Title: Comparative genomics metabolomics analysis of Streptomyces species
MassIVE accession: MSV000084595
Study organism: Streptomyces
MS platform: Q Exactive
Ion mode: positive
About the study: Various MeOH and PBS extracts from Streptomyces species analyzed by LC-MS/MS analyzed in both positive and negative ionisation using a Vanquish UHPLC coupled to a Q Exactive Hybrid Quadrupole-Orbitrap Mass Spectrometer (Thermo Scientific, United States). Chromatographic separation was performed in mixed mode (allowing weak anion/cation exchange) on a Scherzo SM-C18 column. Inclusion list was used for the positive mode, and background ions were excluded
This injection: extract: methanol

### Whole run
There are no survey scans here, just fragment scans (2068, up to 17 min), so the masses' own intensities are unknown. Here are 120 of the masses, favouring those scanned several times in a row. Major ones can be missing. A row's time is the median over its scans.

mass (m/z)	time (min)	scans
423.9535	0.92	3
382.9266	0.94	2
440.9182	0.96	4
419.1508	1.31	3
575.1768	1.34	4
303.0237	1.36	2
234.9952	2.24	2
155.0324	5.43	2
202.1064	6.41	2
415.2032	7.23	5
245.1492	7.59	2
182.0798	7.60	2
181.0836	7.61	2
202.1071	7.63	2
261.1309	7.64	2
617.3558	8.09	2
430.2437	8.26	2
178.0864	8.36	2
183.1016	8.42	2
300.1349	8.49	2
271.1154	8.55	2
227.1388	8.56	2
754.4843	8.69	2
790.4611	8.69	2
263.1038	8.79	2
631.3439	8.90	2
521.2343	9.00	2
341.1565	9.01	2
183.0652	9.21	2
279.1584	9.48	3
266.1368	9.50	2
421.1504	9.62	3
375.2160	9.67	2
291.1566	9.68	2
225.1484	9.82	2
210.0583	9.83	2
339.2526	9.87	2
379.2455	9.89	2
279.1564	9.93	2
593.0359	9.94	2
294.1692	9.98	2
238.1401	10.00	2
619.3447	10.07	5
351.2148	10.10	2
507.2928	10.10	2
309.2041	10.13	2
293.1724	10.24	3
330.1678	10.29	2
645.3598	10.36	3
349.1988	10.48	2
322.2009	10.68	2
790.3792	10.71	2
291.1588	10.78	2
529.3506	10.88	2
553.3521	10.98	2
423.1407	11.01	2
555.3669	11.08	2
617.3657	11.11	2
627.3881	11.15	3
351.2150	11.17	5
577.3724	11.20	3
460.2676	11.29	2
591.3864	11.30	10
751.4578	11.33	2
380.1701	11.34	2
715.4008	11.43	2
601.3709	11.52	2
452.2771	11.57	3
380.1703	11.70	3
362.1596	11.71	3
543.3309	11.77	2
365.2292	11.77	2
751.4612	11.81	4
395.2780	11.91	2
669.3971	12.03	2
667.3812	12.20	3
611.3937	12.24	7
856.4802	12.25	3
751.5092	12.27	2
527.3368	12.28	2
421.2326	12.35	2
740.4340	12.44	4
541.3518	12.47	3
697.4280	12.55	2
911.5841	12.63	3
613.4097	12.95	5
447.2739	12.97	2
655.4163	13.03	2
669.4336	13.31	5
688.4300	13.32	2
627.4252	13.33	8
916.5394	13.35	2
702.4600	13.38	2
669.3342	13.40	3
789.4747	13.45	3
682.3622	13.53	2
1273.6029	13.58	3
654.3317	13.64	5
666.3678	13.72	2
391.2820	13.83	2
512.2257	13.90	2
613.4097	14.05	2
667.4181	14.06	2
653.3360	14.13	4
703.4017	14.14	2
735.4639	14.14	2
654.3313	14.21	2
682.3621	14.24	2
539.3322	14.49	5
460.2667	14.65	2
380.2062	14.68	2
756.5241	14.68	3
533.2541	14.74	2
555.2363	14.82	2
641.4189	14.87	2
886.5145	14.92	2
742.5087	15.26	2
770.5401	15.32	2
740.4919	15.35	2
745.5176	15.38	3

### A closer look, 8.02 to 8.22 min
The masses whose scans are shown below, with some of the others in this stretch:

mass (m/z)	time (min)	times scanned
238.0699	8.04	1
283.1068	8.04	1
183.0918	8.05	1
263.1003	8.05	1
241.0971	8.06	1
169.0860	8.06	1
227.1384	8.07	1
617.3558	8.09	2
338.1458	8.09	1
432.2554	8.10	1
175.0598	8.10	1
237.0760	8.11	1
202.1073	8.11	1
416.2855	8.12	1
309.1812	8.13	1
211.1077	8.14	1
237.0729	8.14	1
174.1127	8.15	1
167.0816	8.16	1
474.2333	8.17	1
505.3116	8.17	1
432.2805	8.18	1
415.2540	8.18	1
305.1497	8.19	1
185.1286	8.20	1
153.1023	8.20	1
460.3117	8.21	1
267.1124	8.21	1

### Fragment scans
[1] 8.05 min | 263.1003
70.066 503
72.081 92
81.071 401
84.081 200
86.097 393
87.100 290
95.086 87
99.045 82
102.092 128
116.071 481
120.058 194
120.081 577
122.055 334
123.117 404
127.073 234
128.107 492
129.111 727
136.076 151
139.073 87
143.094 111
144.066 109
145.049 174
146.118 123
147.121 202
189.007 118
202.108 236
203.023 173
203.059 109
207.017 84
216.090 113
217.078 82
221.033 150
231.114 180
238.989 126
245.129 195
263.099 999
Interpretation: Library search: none. No formula scored well. Low-mass fragments fit 144.066 C6H10NO3+, 136.076 C8H10NO+, 128.107 C7H14NO+, 120.081 C8H10N+, 116.071 C5H10NO2+, 102.092 C5H12NO+, 99.045 C5H7O2+, 86.097 C5H12N+, 84.081 C5H10N+, 81.071 C6H9+, 72.081 C4H10N+.

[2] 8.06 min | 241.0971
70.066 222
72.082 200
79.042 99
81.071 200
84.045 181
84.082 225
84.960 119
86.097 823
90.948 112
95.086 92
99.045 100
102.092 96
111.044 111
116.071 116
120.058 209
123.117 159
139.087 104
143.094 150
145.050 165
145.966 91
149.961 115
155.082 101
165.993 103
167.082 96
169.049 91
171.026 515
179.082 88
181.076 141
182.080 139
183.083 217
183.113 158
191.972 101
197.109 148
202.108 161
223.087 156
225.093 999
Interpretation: Ion formula probably C14H13N2O2+. Much of the strong signal is not assigned to this ion.

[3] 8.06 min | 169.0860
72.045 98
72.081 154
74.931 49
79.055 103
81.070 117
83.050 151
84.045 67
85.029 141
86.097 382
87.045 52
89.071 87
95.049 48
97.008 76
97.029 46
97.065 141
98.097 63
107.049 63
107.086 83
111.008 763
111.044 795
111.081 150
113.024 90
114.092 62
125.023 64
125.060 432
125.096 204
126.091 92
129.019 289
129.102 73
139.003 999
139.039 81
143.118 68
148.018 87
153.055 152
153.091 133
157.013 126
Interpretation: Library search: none. No formula scored well. Losses from the precursor: CO2 to 125.096. Low-mass fragments fit 153.055 C8H9O3+, 139.039 C7H7O3+, 125.096 C8H13O+, 125.060 C7H9O2+, 125.023 C6H5O3+, 113.024 C5H5O3+, 111.081 C7H11O+, 111.044 C6H7O2+, 111.008 C5H3O3+, 107.086 C8H11+, 107.049 C7H7O+, 97.065 C6H9O+, 89.071 C3H9N2O+, 87.045 C4H7O2+, 85.029 C4H5O2+, 83.050 C5H7O+, 81.070 C6H9+, 79.055 C6H7+.

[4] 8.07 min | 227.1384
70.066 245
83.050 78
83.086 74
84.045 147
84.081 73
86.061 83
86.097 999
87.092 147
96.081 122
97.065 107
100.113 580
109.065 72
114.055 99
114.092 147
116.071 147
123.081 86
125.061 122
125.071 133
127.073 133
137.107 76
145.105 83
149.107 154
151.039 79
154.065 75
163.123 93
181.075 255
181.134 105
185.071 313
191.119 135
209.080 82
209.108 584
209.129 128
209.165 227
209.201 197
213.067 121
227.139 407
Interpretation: Ion C11H19N2O3+, likely [M+H]+ of C11H18N2O3; structure open. A better scan would help confirm this.
Assigned peaks:
- 70.066 C4H8N+
- 83.050 C5H7O+
- 83.086 C6H11+
- 84.045 C4H6NO+
- 84.081 C5H10N+
- 86.061 C4H8NO+
- 86.097 C5H12N+
- 87.092 C4H11N2+
- 96.081 C6H10N+
- 97.065 C6H9O+
- 100.113 C6H14N+
- 109.065 C7H9O+
- 114.055 C5H8NO2+
- 114.092 C6H12NO+
- 116.071 C5H10NO2+
- 123.081 C8H11O+
- 125.061 C7H9O2+
- 125.071 C6H9N2O+
- 137.107 C8H13N2+ (C3H6O3 lost)
- 149.107 C9H13N2+ (C2H6O3 lost)
- 163.123 C10H15N2+ (CH2O2 + H2O lost)
- 181.134 C10H17N2O+ (CH2O2 lost)
- 191.119 C11H15N2O+ (2 H2O lost)
- 209.129 C11H17N2O2+ (H2O lost)
- 227.139 C11H19N2O3+ (precursor)

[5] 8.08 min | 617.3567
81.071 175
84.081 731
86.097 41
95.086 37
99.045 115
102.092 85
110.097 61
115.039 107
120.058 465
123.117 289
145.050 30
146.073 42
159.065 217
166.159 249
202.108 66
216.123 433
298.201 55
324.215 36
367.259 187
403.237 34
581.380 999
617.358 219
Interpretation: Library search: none. No formula scored well. Low-mass fragments fit 166.159 C11H20N+, 123.117 C9H15+, 115.039 C5H7O3+, 110.097 C7H12N+, 102.092 C5H12NO+, 99.045 C5H7O2+, 84.081 C5H10N+, 81.071 C6H9+.

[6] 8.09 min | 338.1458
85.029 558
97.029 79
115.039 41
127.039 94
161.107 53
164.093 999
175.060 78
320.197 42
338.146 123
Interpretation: Ion C14H20N5O5+, likely [M+H]+ of C14H19N5O5; structure open. Likely class: Purine nucleosides.
Assigned peaks:
- 85.029 C4H5O2+
- 97.029 C5H5O2+
- 115.039 C5H7O3+
- 127.039 C6H7O3+
- 161.107 C10H13N2+
- 175.060 C7H11O5+
- 338.146 C14H20N5O5+ (precursor)

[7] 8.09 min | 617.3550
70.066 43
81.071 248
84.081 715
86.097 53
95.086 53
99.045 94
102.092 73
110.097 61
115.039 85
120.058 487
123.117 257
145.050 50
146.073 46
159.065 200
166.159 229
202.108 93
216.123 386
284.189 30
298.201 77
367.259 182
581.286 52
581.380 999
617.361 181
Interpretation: Ion formula probably C32H49N4O8+. Another ion of the same compound would help confirm this.
Assigned peaks:
- 70.066 C4H8N+
- 81.071 C6H9+
- 84.081 C5H10N+
- 86.097 C5H12N+
- 95.086 C7H11+
- 99.045 C5H7O2+
- 102.092 C5H12NO+
- 110.097 C7H12N+
- 115.039 C5H7O3+
- 120.058 C8H8O+•
- 123.117 C9H15+
- 145.050 C6H9O4+
- 159.065 C7H11O4+
- 166.159 C11H20N+
- 202.108 C9H16NO4+
- 216.123 C10H18NO4+
- 367.259 C20H35N2O4+
- 617.361 C32H49N4O8+ (precursor)

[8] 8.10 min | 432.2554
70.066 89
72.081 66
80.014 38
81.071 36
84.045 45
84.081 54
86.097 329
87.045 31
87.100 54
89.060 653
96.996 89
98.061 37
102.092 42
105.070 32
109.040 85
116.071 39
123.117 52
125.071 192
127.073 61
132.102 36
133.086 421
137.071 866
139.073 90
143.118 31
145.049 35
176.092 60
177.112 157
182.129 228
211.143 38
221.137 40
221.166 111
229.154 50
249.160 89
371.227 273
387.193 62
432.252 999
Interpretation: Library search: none. No formula scored well. Low-mass fragments fit 137.071 C7H9N2O+, 133.086 C6H13O3+, 125.071 C6H9N2O+, 123.117 C9H15+, 109.040 C5H5N2O+, 89.060 C4H9O2+, 86.097 C5H12N+, 84.081 C5H10N+, 72.081 C4H10N+.

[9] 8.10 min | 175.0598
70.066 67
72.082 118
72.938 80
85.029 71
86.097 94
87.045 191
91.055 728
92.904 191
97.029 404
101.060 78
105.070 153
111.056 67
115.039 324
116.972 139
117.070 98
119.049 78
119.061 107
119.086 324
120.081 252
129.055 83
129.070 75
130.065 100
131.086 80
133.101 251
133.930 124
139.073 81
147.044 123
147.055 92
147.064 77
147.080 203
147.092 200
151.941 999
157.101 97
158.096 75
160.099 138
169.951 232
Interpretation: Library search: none. No formula scored well. Losses from the precursor: C2H4O2 to 115.039. Low-mass fragments fit 129.055 C6H9O3+, 120.081 C8H10N+, 117.070 C9H9+, 115.039 C5H7O3+, 111.056 C5H7N2O+, 105.070 C8H9+, 101.060 C5H9O2+, 97.029 C5H5O2+, 91.055 C7H7+, 87.045 C4H7O2+, 85.029 C4H5O2+, 70.066 C4H8N+.

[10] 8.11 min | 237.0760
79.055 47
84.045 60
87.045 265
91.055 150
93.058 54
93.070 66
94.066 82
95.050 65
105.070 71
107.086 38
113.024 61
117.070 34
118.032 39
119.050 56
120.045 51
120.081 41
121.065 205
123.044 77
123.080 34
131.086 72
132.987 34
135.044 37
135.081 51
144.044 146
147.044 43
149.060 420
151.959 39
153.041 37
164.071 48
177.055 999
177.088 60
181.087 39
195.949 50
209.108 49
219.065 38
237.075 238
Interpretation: The ion is C12H13O5+.
Assigned peaks:
- 79.055 C6H7+
- 87.045 C4H7O2+
- 91.055 C7H7+
- 93.070 C7H9+
- 95.050 C6H7O+
- 105.070 C8H9+
- 113.024 C5H5O3+
- 119.050 C8H7O+
- 121.065 C8H9O+
- 123.044 C7H7O2+
- 131.086 C10H11+
- 135.081 C9H11O+
- 147.044 C9H7O2+ (C3H6O3 lost)
- 149.060 C9H9O2+ (C3H4O3 lost)
- 177.055 C10H9O3+ (C2H4O2 lost)
- 237.075 C12H13O5+ (precursor)

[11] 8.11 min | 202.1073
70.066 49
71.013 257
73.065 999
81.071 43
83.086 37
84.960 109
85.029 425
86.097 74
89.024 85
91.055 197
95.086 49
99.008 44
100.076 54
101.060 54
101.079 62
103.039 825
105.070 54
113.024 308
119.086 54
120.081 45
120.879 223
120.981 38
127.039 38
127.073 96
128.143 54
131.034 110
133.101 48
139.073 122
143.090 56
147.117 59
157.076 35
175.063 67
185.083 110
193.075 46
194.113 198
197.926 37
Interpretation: Ion formula probably C9H16NO4+.
Assigned peaks:
- 71.013 C3H3O2+
- 73.065 C4H9O+
- 81.071 C6H9+
- 85.029 C4H5O2+
- 89.024 C3H5O3+
- 91.055 C7H7+
- 95.086 C7H11+
- 99.008 C4H3O3+
- 101.060 C5H9O2+
- 103.039 C4H7O3+ (C5H9NO lost)
- 105.070 C8H9+
- 113.024 C5H5O3+ (C4H11NO lost)
- 131.034 C5H7O4+ (C4H9N lost)

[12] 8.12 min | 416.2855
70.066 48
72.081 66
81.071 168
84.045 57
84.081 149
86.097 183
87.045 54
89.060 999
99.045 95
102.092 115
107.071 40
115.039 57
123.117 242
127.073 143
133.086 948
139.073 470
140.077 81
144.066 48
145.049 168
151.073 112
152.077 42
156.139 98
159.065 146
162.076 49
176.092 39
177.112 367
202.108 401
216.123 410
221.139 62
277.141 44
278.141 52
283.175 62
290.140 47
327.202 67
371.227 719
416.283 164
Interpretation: Ion formula probably C18H42NO9+. Likely class: Organooxygen compounds. A better scan would help confirm this.
Assigned peaks:
- 81.071 C6H9+
- 87.045 C4H7O2+
- 89.060 C4H9O2+
- 99.045 C5H7O2+
- 107.071 C4H11O3+
- 115.039 C5H7O3+
- 123.117 C9H15+
- 133.086 C6H13O3+
- 145.049 C6H9O4+
- 156.139 C9H18NO+
- 159.065 C7H11O4+
- 162.076 C6H12NO4+
- 177.112 C8H17O4+
- 202.108 C9H16NO4+
- 216.123 C10H18NO4+
- 221.139 C10H21O5+
- 327.202 C14H31O8+ (C4H11NO lost)
- 416.283 C18H42NO9+ (precursor)

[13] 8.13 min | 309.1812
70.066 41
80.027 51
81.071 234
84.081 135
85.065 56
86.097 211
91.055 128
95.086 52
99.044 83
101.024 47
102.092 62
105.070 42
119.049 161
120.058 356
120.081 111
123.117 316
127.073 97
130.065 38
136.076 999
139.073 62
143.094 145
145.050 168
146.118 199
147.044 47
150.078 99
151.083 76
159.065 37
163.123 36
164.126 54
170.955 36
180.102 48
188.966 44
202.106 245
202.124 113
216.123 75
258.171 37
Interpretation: Ion C16H25N2O4+, likely [M+H]+ of C16H24N2O4; structure open.
Assigned peaks:
- 70.066 C4H8N+
- 81.071 C6H9+
- 84.081 C5H10N+
- 85.065 C5H9O+
- 86.097 C5H12N+
- 91.055 C7H7+
- 95.086 C7H11+
- 99.044 C5H7O2+
- 101.024 C4H5O3+
- 102.092 C5H12NO+
- 105.070 C8H9+
- 119.049 C8H7O+
- 120.058 C8H8O+•
- 120.081 C8H10N+
- 123.117 C9H15+
- 136.076 C8H10NO+
- 145.050 C6H9O4+
- 146.118 C7H16NO2+
- 147.044 C9H7O2+
- 180.102 C10H14NO2+
- 202.124 C13H16NO+

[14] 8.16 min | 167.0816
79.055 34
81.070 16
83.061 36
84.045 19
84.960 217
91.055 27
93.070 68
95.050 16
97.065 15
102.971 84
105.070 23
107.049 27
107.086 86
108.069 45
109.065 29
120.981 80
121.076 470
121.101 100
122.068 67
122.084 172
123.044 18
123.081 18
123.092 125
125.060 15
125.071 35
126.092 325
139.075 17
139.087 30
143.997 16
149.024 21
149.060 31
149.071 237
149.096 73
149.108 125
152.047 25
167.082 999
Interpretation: Ion C8H11N2O2+, likely [M+H]+ of C8H10N2O2; structure open.

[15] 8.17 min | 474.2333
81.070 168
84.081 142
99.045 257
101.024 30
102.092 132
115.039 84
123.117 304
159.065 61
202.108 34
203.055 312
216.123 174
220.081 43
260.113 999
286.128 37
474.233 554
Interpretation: Ion formula probably C22H36NO10+.
Assigned peaks:
- 81.070 C6H9+
- 84.081 C5H10N+
- 99.045 C5H7O2+
- 102.092 C5H12NO+
- 115.039 C5H7O3+
- 123.117 C9H15+
- 159.065 C7H11O4+
- 203.055 C8H11O6+
- 216.123 C10H18NO4+
- 220.081 C8H14NO6+
- 260.113 C11H18NO6+
- 474.233 C22H36NO10+ (precursor)

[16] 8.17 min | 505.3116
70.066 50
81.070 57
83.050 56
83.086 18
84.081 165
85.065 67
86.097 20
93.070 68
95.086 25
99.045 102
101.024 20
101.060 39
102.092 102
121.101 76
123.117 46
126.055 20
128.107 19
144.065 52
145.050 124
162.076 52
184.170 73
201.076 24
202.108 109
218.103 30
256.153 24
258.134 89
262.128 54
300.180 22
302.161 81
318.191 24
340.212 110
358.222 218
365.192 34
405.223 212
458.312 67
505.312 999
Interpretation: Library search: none. Ranked ion formulas (unconfirmed): C24H45N2O9+, score 0.60. Under C24H45N2O9+: assigned ions: 405.223 C18H33N2O8+, 358.222 C18H32NO6+, 318.191 C15H28NO6+, 302.161 C14H24NO6+, 262.128 C11H20NO6+, 258.134 C12H20NO5+, 218.103 C9H16NO5+, 202.108 C9H16NO4+, 201.076 C9H13O5+, 184.170 C11H22NO+, 162.076 C6H12NO4+, 145.050 C6H9O4+, 144.065 C6H10NO3+, 128.107 C7H14NO+, 126.055 C6H8NO2+, 123.117 C9H15+, 121.101 C9H13+, 102.092 C5H12NO+, 101.060 C5H9O2+, 101.024 C4H5O3+, 99.045 C5H7O2+, 95.086 C7H11+, 93.070 C7H9+, 86.097 C5H12N+, 85.065 C5H9O+, 84.081 C5H10N+, 83.086 C6H11+, 83.050 C5H7O+, 81.070 C6H9+, 70.066 C4H8N+.

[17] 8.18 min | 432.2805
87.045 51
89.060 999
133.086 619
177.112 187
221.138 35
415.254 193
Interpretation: Likely Nonaethylene glycol, OCCOCCOCCOCCOCCOCCOCCOCCOCCO (C18H38O10, [M+NH4]+).
Assigned peaks:
- 87.045 C4H7O2+
- 89.060 C4H9O2+
- 133.086 C6H13O3+
- 177.112 C8H17O4+
- 415.254 C18H39O10+ (NH3 lost)
Possible structures for C18H38O10 [M+NH4]+ (probability):
- Nonaethylene glycol, OCCOCCOCCOCCOCCOCCOCCOCCOCCO 88%
- other 12%

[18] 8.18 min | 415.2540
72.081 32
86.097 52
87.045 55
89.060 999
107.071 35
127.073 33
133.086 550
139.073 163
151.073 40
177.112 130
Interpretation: Tentative: Nonaethylene glycol (C18H38O10, [M+H]+), OCCOCCOCCOCCOCCOCCOCCOCCOCCO, or a close isomer.
Assigned peaks:
- 87.045 C4H7O2+
- 89.060 C4H9O2+
- 107.071 C4H11O3+
- 133.086 C6H13O3+
- 177.112 C8H17O4+

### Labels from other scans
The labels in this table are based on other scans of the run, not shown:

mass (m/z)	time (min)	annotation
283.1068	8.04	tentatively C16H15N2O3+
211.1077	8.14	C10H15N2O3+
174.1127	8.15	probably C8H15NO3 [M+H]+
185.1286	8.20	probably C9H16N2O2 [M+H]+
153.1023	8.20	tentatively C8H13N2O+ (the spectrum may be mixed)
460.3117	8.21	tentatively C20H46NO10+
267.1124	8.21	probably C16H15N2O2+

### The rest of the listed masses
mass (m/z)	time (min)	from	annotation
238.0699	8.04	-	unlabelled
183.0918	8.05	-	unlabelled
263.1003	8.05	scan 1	unlabelled
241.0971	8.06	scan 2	tentatively C14H13N2O2+ (the spectrum may be mixed)
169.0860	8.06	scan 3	unlabelled
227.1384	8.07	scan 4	probably C11H18N2O3 [M+H]+
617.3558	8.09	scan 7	tentatively C32H49N4O8+
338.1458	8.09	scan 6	probably C14H19N5O5 [M+H]+
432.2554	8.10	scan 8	unlabelled
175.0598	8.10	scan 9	unlabelled
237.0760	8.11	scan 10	C12H13O5+
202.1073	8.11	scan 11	tentatively C9H16NO4+
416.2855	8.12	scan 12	tentatively C18H42NO9+
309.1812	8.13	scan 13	probably C16H24N2O4 [M+H]+
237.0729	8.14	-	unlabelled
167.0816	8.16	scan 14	probably C8H10N2O2 [M+H]+
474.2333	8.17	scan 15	tentatively C22H36NO10+
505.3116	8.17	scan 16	unlabelled
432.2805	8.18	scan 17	likely Nonaethylene glycol, C18H38O10 [M+NH4]+, usually a lab contaminant
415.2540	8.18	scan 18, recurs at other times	tentatively Nonaethylene glycol or an isomer, C18H38O10 [M+H]+, usually a lab contaminant (perhaps background, or a peak's tail)
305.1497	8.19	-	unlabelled